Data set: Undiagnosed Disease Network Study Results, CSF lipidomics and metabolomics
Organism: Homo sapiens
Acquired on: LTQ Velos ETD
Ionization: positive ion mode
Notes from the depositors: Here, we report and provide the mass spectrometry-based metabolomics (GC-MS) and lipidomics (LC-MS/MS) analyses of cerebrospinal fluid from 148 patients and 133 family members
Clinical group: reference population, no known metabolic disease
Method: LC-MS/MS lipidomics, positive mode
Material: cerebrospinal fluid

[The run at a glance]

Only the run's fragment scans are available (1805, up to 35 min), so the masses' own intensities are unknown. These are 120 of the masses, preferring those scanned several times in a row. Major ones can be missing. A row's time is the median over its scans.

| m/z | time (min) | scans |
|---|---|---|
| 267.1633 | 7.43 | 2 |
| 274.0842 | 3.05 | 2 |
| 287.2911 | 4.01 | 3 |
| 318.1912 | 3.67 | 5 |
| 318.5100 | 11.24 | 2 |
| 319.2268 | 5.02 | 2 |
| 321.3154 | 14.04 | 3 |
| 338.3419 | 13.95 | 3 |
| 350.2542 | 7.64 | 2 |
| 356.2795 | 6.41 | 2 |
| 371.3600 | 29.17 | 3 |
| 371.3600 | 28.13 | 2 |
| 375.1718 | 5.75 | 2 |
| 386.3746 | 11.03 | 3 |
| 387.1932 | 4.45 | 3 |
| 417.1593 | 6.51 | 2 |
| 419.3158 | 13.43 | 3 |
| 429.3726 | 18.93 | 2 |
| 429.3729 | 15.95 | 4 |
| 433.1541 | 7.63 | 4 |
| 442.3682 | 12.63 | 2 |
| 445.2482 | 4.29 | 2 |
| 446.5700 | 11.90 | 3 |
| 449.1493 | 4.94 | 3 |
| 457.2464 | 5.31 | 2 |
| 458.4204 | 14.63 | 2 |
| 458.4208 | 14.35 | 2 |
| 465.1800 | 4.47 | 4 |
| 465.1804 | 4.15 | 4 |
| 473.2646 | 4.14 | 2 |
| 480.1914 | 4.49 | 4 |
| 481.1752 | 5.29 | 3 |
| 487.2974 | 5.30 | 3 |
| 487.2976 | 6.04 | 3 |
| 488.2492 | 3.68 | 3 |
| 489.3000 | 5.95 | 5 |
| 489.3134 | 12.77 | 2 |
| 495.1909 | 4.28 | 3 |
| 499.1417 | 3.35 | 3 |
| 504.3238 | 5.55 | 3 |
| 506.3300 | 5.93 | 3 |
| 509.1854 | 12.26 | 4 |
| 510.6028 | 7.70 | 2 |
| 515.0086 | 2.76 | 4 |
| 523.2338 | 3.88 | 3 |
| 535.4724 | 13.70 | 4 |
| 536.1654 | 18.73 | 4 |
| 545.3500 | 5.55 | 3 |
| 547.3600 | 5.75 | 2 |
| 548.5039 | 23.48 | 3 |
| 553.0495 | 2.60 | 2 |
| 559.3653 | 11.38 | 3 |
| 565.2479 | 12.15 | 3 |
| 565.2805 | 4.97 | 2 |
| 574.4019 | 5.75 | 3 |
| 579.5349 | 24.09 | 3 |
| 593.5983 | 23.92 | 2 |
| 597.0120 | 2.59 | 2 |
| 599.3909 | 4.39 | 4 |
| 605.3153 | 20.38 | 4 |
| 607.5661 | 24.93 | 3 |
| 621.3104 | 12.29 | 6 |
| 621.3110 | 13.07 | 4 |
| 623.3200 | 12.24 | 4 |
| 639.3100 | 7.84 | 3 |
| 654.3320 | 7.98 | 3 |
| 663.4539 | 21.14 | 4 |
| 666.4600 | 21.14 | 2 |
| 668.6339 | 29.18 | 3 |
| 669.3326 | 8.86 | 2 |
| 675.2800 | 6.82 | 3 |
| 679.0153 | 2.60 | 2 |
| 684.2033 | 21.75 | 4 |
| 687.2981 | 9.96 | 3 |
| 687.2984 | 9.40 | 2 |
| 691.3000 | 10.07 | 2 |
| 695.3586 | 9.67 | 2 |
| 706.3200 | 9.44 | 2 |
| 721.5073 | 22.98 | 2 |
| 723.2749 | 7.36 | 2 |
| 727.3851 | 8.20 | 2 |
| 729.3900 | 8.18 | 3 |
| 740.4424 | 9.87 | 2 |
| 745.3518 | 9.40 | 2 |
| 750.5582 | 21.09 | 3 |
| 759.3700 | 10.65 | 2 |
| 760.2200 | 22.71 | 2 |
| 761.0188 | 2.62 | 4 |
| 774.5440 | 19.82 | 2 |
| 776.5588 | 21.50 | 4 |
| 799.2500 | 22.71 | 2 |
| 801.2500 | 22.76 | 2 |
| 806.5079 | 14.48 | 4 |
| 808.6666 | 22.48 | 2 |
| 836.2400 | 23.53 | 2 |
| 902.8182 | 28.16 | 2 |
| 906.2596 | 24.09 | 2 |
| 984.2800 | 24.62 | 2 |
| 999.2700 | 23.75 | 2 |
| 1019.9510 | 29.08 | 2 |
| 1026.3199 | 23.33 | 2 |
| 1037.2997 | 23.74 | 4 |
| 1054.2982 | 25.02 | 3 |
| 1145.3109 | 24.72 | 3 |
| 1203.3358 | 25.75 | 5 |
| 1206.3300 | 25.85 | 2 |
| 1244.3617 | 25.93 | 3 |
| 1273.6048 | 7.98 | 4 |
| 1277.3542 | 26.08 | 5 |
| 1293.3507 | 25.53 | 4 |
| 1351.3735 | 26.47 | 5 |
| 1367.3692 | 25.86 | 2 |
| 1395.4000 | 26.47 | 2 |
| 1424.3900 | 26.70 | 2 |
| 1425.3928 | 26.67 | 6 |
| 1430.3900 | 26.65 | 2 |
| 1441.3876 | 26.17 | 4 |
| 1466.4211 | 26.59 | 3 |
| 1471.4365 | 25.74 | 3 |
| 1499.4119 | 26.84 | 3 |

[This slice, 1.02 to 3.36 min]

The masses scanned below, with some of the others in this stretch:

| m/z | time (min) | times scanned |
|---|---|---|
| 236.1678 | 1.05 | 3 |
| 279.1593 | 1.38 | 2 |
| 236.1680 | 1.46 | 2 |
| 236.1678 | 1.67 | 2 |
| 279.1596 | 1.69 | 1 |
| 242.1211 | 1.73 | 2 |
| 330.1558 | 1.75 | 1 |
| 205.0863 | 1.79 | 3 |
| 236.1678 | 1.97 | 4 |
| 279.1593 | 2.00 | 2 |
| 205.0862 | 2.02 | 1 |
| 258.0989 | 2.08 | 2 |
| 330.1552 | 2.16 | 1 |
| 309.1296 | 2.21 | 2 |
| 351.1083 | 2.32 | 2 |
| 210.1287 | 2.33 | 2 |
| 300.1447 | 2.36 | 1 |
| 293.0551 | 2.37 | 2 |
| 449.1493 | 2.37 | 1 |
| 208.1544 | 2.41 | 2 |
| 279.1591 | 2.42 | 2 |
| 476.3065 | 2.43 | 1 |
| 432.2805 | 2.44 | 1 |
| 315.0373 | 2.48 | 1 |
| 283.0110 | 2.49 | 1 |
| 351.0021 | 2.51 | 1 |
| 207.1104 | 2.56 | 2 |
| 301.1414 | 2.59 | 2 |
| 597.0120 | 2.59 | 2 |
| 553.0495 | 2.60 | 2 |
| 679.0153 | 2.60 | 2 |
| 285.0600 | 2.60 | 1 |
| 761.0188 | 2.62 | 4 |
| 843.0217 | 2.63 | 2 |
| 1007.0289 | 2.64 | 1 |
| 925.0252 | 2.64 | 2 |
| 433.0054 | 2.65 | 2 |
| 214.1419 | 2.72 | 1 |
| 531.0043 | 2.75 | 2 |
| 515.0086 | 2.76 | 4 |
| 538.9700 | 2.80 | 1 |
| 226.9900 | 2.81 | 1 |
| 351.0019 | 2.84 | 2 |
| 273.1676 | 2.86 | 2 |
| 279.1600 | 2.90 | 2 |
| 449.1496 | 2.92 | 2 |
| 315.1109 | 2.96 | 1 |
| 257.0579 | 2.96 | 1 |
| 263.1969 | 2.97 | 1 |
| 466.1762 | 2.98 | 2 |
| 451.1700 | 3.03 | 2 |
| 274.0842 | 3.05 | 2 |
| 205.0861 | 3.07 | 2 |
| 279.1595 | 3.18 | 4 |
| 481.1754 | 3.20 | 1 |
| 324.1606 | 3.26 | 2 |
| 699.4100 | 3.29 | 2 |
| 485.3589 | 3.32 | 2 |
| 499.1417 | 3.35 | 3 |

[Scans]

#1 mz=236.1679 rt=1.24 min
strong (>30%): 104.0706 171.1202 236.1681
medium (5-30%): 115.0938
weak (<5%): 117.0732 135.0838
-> Ranked ion formulas (unconfirmed): C11H26NO2S+ 0.82. If right, neutral C11H25NO2S, [M+H]+. If C11H26NO2S+: peaks explained: 171.1202 C10H19S+, 135.0838 C6H15OS+, 117.0732 C6H13S+, 104.0706 C4H10NO2+. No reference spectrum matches.

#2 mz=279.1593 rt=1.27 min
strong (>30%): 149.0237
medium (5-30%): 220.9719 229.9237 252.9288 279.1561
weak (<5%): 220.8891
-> Likely formula C16H22O4 ([M+H]+, ion C16H23O4+). Estimated probability 0.79. Likely class: Benzene and substituted derivatives. This scan alone may not settle the call.
Peak formulas, by exact mass:
  149.0237 = C8H5O3+

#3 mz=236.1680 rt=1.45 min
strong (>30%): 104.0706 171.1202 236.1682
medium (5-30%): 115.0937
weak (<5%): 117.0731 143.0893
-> Ranked ion formulas (unconfirmed): C11H26NO2S+ 0.79. If right, neutral C11H25NO2S, [M+H]+. If C11H26NO2S+: peaks explained: 171.1202 C10H19S+, 143.0893 C8H15S+, 117.0731 C6H13S+, 104.0706 C4H10NO2+. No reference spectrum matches.

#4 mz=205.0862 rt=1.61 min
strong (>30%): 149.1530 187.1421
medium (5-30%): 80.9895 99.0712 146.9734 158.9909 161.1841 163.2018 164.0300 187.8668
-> Best ion formula, uncertain: C12H13O3+. This scan alone may not settle the call. Much of the strong signal is not assigned to this ion.

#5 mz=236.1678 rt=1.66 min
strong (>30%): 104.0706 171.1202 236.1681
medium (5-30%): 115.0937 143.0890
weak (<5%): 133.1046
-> Ranked ion formulas (unconfirmed): C11H26NO2S+ 0.80. If right, neutral C11H25NO2S, [M+H]+. If C11H26NO2S+: fragment formulas: 171.1202 C10H19S+, 143.0890 C8H15S+, 133.1046 C7H17S+, 104.0706 C4H10NO2+. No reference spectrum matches.

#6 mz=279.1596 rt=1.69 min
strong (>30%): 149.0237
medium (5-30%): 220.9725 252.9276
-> Likely formula C16H22O4 ([M+H]+, ion C16H23O4+). This scan alone may not settle the call. Estimated probability 0.88.
Peak formulas, by exact mass:
  149.0237 = C8H5O3+
Chance of each structure for C16H22O4 [M+H]+:
  Dibutyl phthalate, CCCCOC(=O)c1ccccc1C(=O)OCCCC: 0.26
  Diisobutyl phthalate, CC(C)COC(=O)c1ccccc1C(=O)OCC(C)C: 0.05
  Octyl hydrogen phthalate, CCCCCCCCOC(=O)c1ccccc1C(=O)O: 0.05
  Butyl isobutyl phthalate, CCCCOC(=O)c1ccccc1C(=O)OCC(C)C: 0.03
  not listed: 0.61

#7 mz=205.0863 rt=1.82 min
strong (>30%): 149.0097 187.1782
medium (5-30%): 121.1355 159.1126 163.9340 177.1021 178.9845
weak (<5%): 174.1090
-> Best ion formula, uncertain: C12H13O3+. This scan alone may not settle the call. Much of the strong signal is not assigned to this ion.

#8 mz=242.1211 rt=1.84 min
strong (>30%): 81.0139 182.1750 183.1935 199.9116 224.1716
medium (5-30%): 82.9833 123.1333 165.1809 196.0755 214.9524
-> Best ion formula, uncertain: C12H20NO2S+. This scan alone may not settle the call. Much of the strong signal is not assigned to this ion.

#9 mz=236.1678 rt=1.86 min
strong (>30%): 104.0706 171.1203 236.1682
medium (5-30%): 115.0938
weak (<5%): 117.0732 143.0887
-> Ranked ion formulas (unconfirmed): C11H26NO2S+ 0.80. If right, neutral C11H25NO2S, [M+H]+. If C11H26NO2S+: assigned ions: 171.1203 C10H19S+, 143.0887 C8H15S+, 117.0732 C6H13S+, 104.0706 C4H10NO2+. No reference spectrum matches.

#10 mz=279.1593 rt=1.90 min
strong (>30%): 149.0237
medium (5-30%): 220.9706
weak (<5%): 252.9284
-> Likely formula C16H22O4 ([M+H]+, ion C16H23O4+). This scan alone may not settle the call. Estimated probability 0.91.
Peak formulas, by exact mass:
  149.0237 = C8H5O3+

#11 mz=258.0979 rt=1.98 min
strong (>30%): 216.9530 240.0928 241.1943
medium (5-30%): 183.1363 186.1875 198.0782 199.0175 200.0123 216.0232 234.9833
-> Mass differences fit C2H4O2 to 198.0782. No confident formula. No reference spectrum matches.

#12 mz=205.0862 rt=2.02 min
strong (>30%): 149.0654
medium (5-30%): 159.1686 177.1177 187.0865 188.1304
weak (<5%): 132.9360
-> Best ion formula, uncertain: C12H13O3+. This scan alone may not settle the call. Much of the strong signal is not assigned to this ion.

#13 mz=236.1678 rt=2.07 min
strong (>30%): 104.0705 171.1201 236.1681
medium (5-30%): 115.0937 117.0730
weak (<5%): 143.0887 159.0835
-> Ranked ion formulas (unconfirmed): C11H26NO2S+ 0.82. If right, neutral C11H25NO2S, [M+H]+. If C11H26NO2S+: fragments: 171.1201 C10H19S+, 159.0835 C8H15OS+, 143.0887 C8H15S+, 117.0730 C6H13S+, 104.0705 C4H10NO2+. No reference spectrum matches.

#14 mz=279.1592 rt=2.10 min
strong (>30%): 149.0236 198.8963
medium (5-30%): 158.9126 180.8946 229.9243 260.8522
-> Likely formula C16H22O4 ([M+H]+, ion C16H23O4+). Estimated probability 0.86. Likely class: Benzene and substituted derivatives.
Peak formulas, by exact mass:
  149.0236 = C8H5O3+

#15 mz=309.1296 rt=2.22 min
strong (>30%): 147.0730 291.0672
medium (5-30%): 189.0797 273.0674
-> The ion is C11H21N2O8+. This scan alone may not settle the call. Much of the strong signal is not assigned to this ion.

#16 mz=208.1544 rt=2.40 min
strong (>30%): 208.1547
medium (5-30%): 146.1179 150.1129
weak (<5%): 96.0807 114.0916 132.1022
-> The ion is C9H22NO4+. Estimated probability 1.00.
Peak formulas, by exact mass:
  208.1547 = precursor
  150.1129 = C6H16NO3+ loss of C3H6O
  146.1179 = C7H16NO2+ loss of C2H6O2
  132.1022 = C6H14NO2+ loss of C3H8O2
  114.0916 = C6H12NO+
  96.0807 = C6H10N+
Chance of each structure for C9H22NO4 [M]+:
  tris(2-hydroxyethyl)-(2-hydroxypropyl)azanium, CC(O)C[N+](CCO)(CCO)CCO: 0.19
  tris(2-hydroxyethyl)-(3-hydroxypropyl)azanium, OCCC[N+](CCO)(CCO)CCO: 0.09
  not listed: 0.72

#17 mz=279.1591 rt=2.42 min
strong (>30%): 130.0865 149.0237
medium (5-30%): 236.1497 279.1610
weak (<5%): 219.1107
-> Likely formula C16H22O4 ([M+H]+, ion C16H23O4+). Much of the strong signal is not assigned to this ion.

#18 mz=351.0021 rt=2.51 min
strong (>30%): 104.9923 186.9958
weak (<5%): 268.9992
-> Probably not a sample metabolite as such: salt cluster ion, C8H12O8Na5+. Estimated probability 0.97.

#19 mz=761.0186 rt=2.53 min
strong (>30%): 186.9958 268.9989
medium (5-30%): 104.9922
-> Probably not a sample metabolite as such: salt cluster ion, C18H27O18Na10+. Estimated probability 0.85.

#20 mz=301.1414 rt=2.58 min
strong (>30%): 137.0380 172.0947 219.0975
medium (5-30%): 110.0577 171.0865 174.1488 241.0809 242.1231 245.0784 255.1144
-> Mass differences fit C4H8 to 245.0784. By mass alone: 171.0865 C6H11N4O2+. Ranked ion formulas (unconfirmed): C14H17N6O2+ 0.23. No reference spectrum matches.

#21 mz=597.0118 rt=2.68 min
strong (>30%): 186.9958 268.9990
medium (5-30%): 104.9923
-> Probably not a sample metabolite as such: salt cluster ion, C14H21O14Na8+. Estimated probability 0.94.

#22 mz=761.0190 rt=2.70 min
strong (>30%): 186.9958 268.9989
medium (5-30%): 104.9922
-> Probably not a sample metabolite as such: salt cluster ion, C18H27O18Na10+. Estimated probability 0.85.

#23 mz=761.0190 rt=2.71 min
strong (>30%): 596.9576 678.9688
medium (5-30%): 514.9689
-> Probably not a sample metabolite as such: salt cluster ion, C18H27O18Na10+. This scan alone may not settle the call. Estimated probability 0.84.

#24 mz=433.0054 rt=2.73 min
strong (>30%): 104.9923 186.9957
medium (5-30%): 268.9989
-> Probably not a sample metabolite as such: salt cluster ion, C10H15O10Na6+. Estimated probability 0.87.

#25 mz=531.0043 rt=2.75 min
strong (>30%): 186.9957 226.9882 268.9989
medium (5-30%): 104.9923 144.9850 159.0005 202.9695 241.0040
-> Likely inorganic or metal-containing ion. This scan alone may not settle the call. Estimated probability 0.68.

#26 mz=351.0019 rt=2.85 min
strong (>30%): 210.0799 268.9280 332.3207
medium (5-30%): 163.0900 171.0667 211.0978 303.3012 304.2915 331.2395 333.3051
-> Probably not a sample metabolite as such: salt cluster ion, C8H12O8Na5+. This scan alone may not settle the call. Estimated probability 0.95.

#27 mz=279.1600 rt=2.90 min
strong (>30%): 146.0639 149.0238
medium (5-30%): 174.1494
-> The ion is C16H23O4+. This scan alone may not settle the call.

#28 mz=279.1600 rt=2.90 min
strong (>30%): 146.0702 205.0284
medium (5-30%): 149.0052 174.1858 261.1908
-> The ion is C16H23O4+. This scan alone may not settle the call. Much of the strong signal is not assigned to this ion.

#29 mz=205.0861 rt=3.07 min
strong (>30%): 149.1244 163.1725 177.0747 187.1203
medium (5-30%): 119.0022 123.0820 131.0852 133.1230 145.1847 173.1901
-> Best ion formula, uncertain: C12H13O3+. This scan alone may not settle the call. Much of the strong signal is not assigned to this ion.

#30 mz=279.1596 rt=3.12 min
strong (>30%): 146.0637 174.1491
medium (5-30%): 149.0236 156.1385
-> The ion is C16H23O4+. This scan alone may not settle the call. Much of the strong signal is not assigned to this ion.

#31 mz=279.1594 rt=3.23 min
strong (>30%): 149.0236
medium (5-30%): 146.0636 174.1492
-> Likely formula C16H22O4 ([M+H]+, ion C16H23O4+). Estimated probability 0.92.
Peak formulas, by exact mass:
  149.0236 = C8H5O3+
Chance of each structure for C16H22O4 [M+H]+:
  Dibutyl phthalate, CCCCOC(=O)c1ccccc1C(=O)OCCCC: 0.13
  Diisobutyl phthalate, CC(C)COC(=O)c1ccccc1C(=O)OCC(C)C: 0.05
  Octyl hydrogen phthalate, CCCCCCCCOC(=O)c1ccccc1C(=O)O: 0.04
  not listed: 0.78

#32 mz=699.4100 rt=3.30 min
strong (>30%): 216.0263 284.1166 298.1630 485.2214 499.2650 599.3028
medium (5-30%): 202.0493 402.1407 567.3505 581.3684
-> Formula only (level 4): C45H51FN4O2, [M+H]+.
Peak formulas, by exact mass:
  599.3028 = C40H40FN2O2+
  499.2650 = C36H35O2+
  485.2214 = C33H29N2O2+
  402.1407 = C27H17FN3+
  298.1630 = C19H21FNO+
  284.1166 = C19H14N3+

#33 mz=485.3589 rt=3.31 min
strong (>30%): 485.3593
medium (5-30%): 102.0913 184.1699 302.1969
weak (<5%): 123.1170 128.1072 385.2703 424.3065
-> Likely formula C26H48N2O6 ([M+H]+, ion C26H49N2O6+). Estimated probability 0.99.
Peak formulas, by exact mass:
  485.3593 = precursor
  424.3065 = C24H42NO5+ loss of C2H7NO
  385.2703 = C20H37N2O5+
  302.1969 = C15H28NO5+
  184.1699 = C11H22NO+
  128.1072 = C7H14NO+
  123.1170 = C9H15+
  102.0913 = C5H12NO+
Chance of each structure for C26H48N2O6 [M+H]+:
  CC1(C)CC(OC(=O)CCC(=O)OC2CC(C)(C)N(CCO)C(C)(C)C2)CC(C)(C)N1CCO: 0.49
  CCON1C(C)(C)CC(OC(=O)CCC(=O)OC2CC(C)(C)N(OCC)C(C)(C)C2)CC1(C)C: 0.05
  not listed: 0.46

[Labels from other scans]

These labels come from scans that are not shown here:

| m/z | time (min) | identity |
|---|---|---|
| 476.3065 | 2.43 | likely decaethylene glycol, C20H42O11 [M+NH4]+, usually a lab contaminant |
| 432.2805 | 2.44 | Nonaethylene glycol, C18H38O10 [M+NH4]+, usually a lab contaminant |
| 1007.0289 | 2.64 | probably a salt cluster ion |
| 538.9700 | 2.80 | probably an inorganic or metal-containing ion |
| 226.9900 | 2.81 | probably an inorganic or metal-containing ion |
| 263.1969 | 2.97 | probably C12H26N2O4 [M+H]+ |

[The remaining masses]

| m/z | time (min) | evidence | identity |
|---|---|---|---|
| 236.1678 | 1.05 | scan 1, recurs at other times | unassigned (perhaps background, or a peak's tail) |
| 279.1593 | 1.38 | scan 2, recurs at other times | probably C16H22O4 [M+H]+ (perhaps background, or a peak's tail) |
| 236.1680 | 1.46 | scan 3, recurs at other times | unassigned (perhaps background, or a peak's tail) |
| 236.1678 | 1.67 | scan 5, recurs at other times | unassigned (perhaps background, or a peak's tail) |
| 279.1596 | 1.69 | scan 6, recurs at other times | probably C16H22O4 [M+H]+ (perhaps background, or a peak's tail) |
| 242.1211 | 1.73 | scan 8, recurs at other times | tentatively C12H20NO2S+ (the spectrum may be mixed) (perhaps background, or a peak's tail) |
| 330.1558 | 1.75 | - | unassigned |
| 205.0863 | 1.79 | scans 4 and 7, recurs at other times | tentatively C12H13O3+ (the spectrum may be mixed) (perhaps background, or a peak's tail) |
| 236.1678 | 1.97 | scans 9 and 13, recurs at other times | unassigned (perhaps background, or a peak's tail) |
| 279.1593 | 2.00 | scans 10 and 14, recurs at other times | probably C16H22O4 [M+H]+ (perhaps background, or a peak's tail) |
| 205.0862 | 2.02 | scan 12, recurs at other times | tentatively C12H13O3+ (the spectrum may be mixed) (perhaps background, or a peak's tail) |
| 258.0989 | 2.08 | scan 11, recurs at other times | unassigned (perhaps background, or a peak's tail) |
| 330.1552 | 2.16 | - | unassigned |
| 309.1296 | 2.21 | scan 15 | probably C11H21N2O8+ (the spectrum may be mixed) |
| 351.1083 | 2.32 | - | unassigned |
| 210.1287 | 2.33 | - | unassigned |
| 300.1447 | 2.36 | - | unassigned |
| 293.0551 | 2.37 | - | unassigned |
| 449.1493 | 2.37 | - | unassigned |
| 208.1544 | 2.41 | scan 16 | C9H22NO4+ |
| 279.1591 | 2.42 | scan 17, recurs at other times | probably C16H22O4 [M+H]+ (the spectrum may be mixed) (perhaps background, or a peak's tail) |
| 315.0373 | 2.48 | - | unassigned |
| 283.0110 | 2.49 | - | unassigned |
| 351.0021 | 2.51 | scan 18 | probably a salt cluster ion |
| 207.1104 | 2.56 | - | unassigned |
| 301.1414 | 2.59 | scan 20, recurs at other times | unassigned (perhaps background, or a peak's tail) |
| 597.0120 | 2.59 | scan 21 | probably a salt cluster ion |
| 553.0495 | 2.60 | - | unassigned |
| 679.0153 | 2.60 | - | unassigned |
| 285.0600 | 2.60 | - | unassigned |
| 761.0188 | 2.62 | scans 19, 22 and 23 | probably a salt cluster ion |
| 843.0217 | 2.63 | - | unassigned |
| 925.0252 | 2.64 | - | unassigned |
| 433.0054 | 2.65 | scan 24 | probably a salt cluster ion |
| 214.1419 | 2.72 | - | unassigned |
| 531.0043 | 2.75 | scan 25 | probably an inorganic or metal-containing ion |
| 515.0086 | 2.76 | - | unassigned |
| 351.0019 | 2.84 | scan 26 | probably a salt cluster ion |
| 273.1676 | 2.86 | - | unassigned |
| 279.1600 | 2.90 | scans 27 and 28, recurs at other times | probably C16H23O4+ (perhaps background, or a peak's tail) |
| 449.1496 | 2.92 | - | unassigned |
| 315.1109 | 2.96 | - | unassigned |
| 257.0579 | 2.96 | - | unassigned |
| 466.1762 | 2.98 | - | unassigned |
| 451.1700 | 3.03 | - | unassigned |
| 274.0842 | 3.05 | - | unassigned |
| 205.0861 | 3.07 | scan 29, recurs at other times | tentatively C12H13O3+ (the spectrum may be mixed) (perhaps background, or a peak's tail) |
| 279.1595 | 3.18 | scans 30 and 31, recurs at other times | probably C16H22O4 [M+H]+ (perhaps background, or a peak's tail) |
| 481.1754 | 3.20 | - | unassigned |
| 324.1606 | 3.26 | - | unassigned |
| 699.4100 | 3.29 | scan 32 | probably C45H51FN4O2 [M+H]+ |
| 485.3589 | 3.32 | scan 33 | probably C26H48N2O6 [M+H]+ |
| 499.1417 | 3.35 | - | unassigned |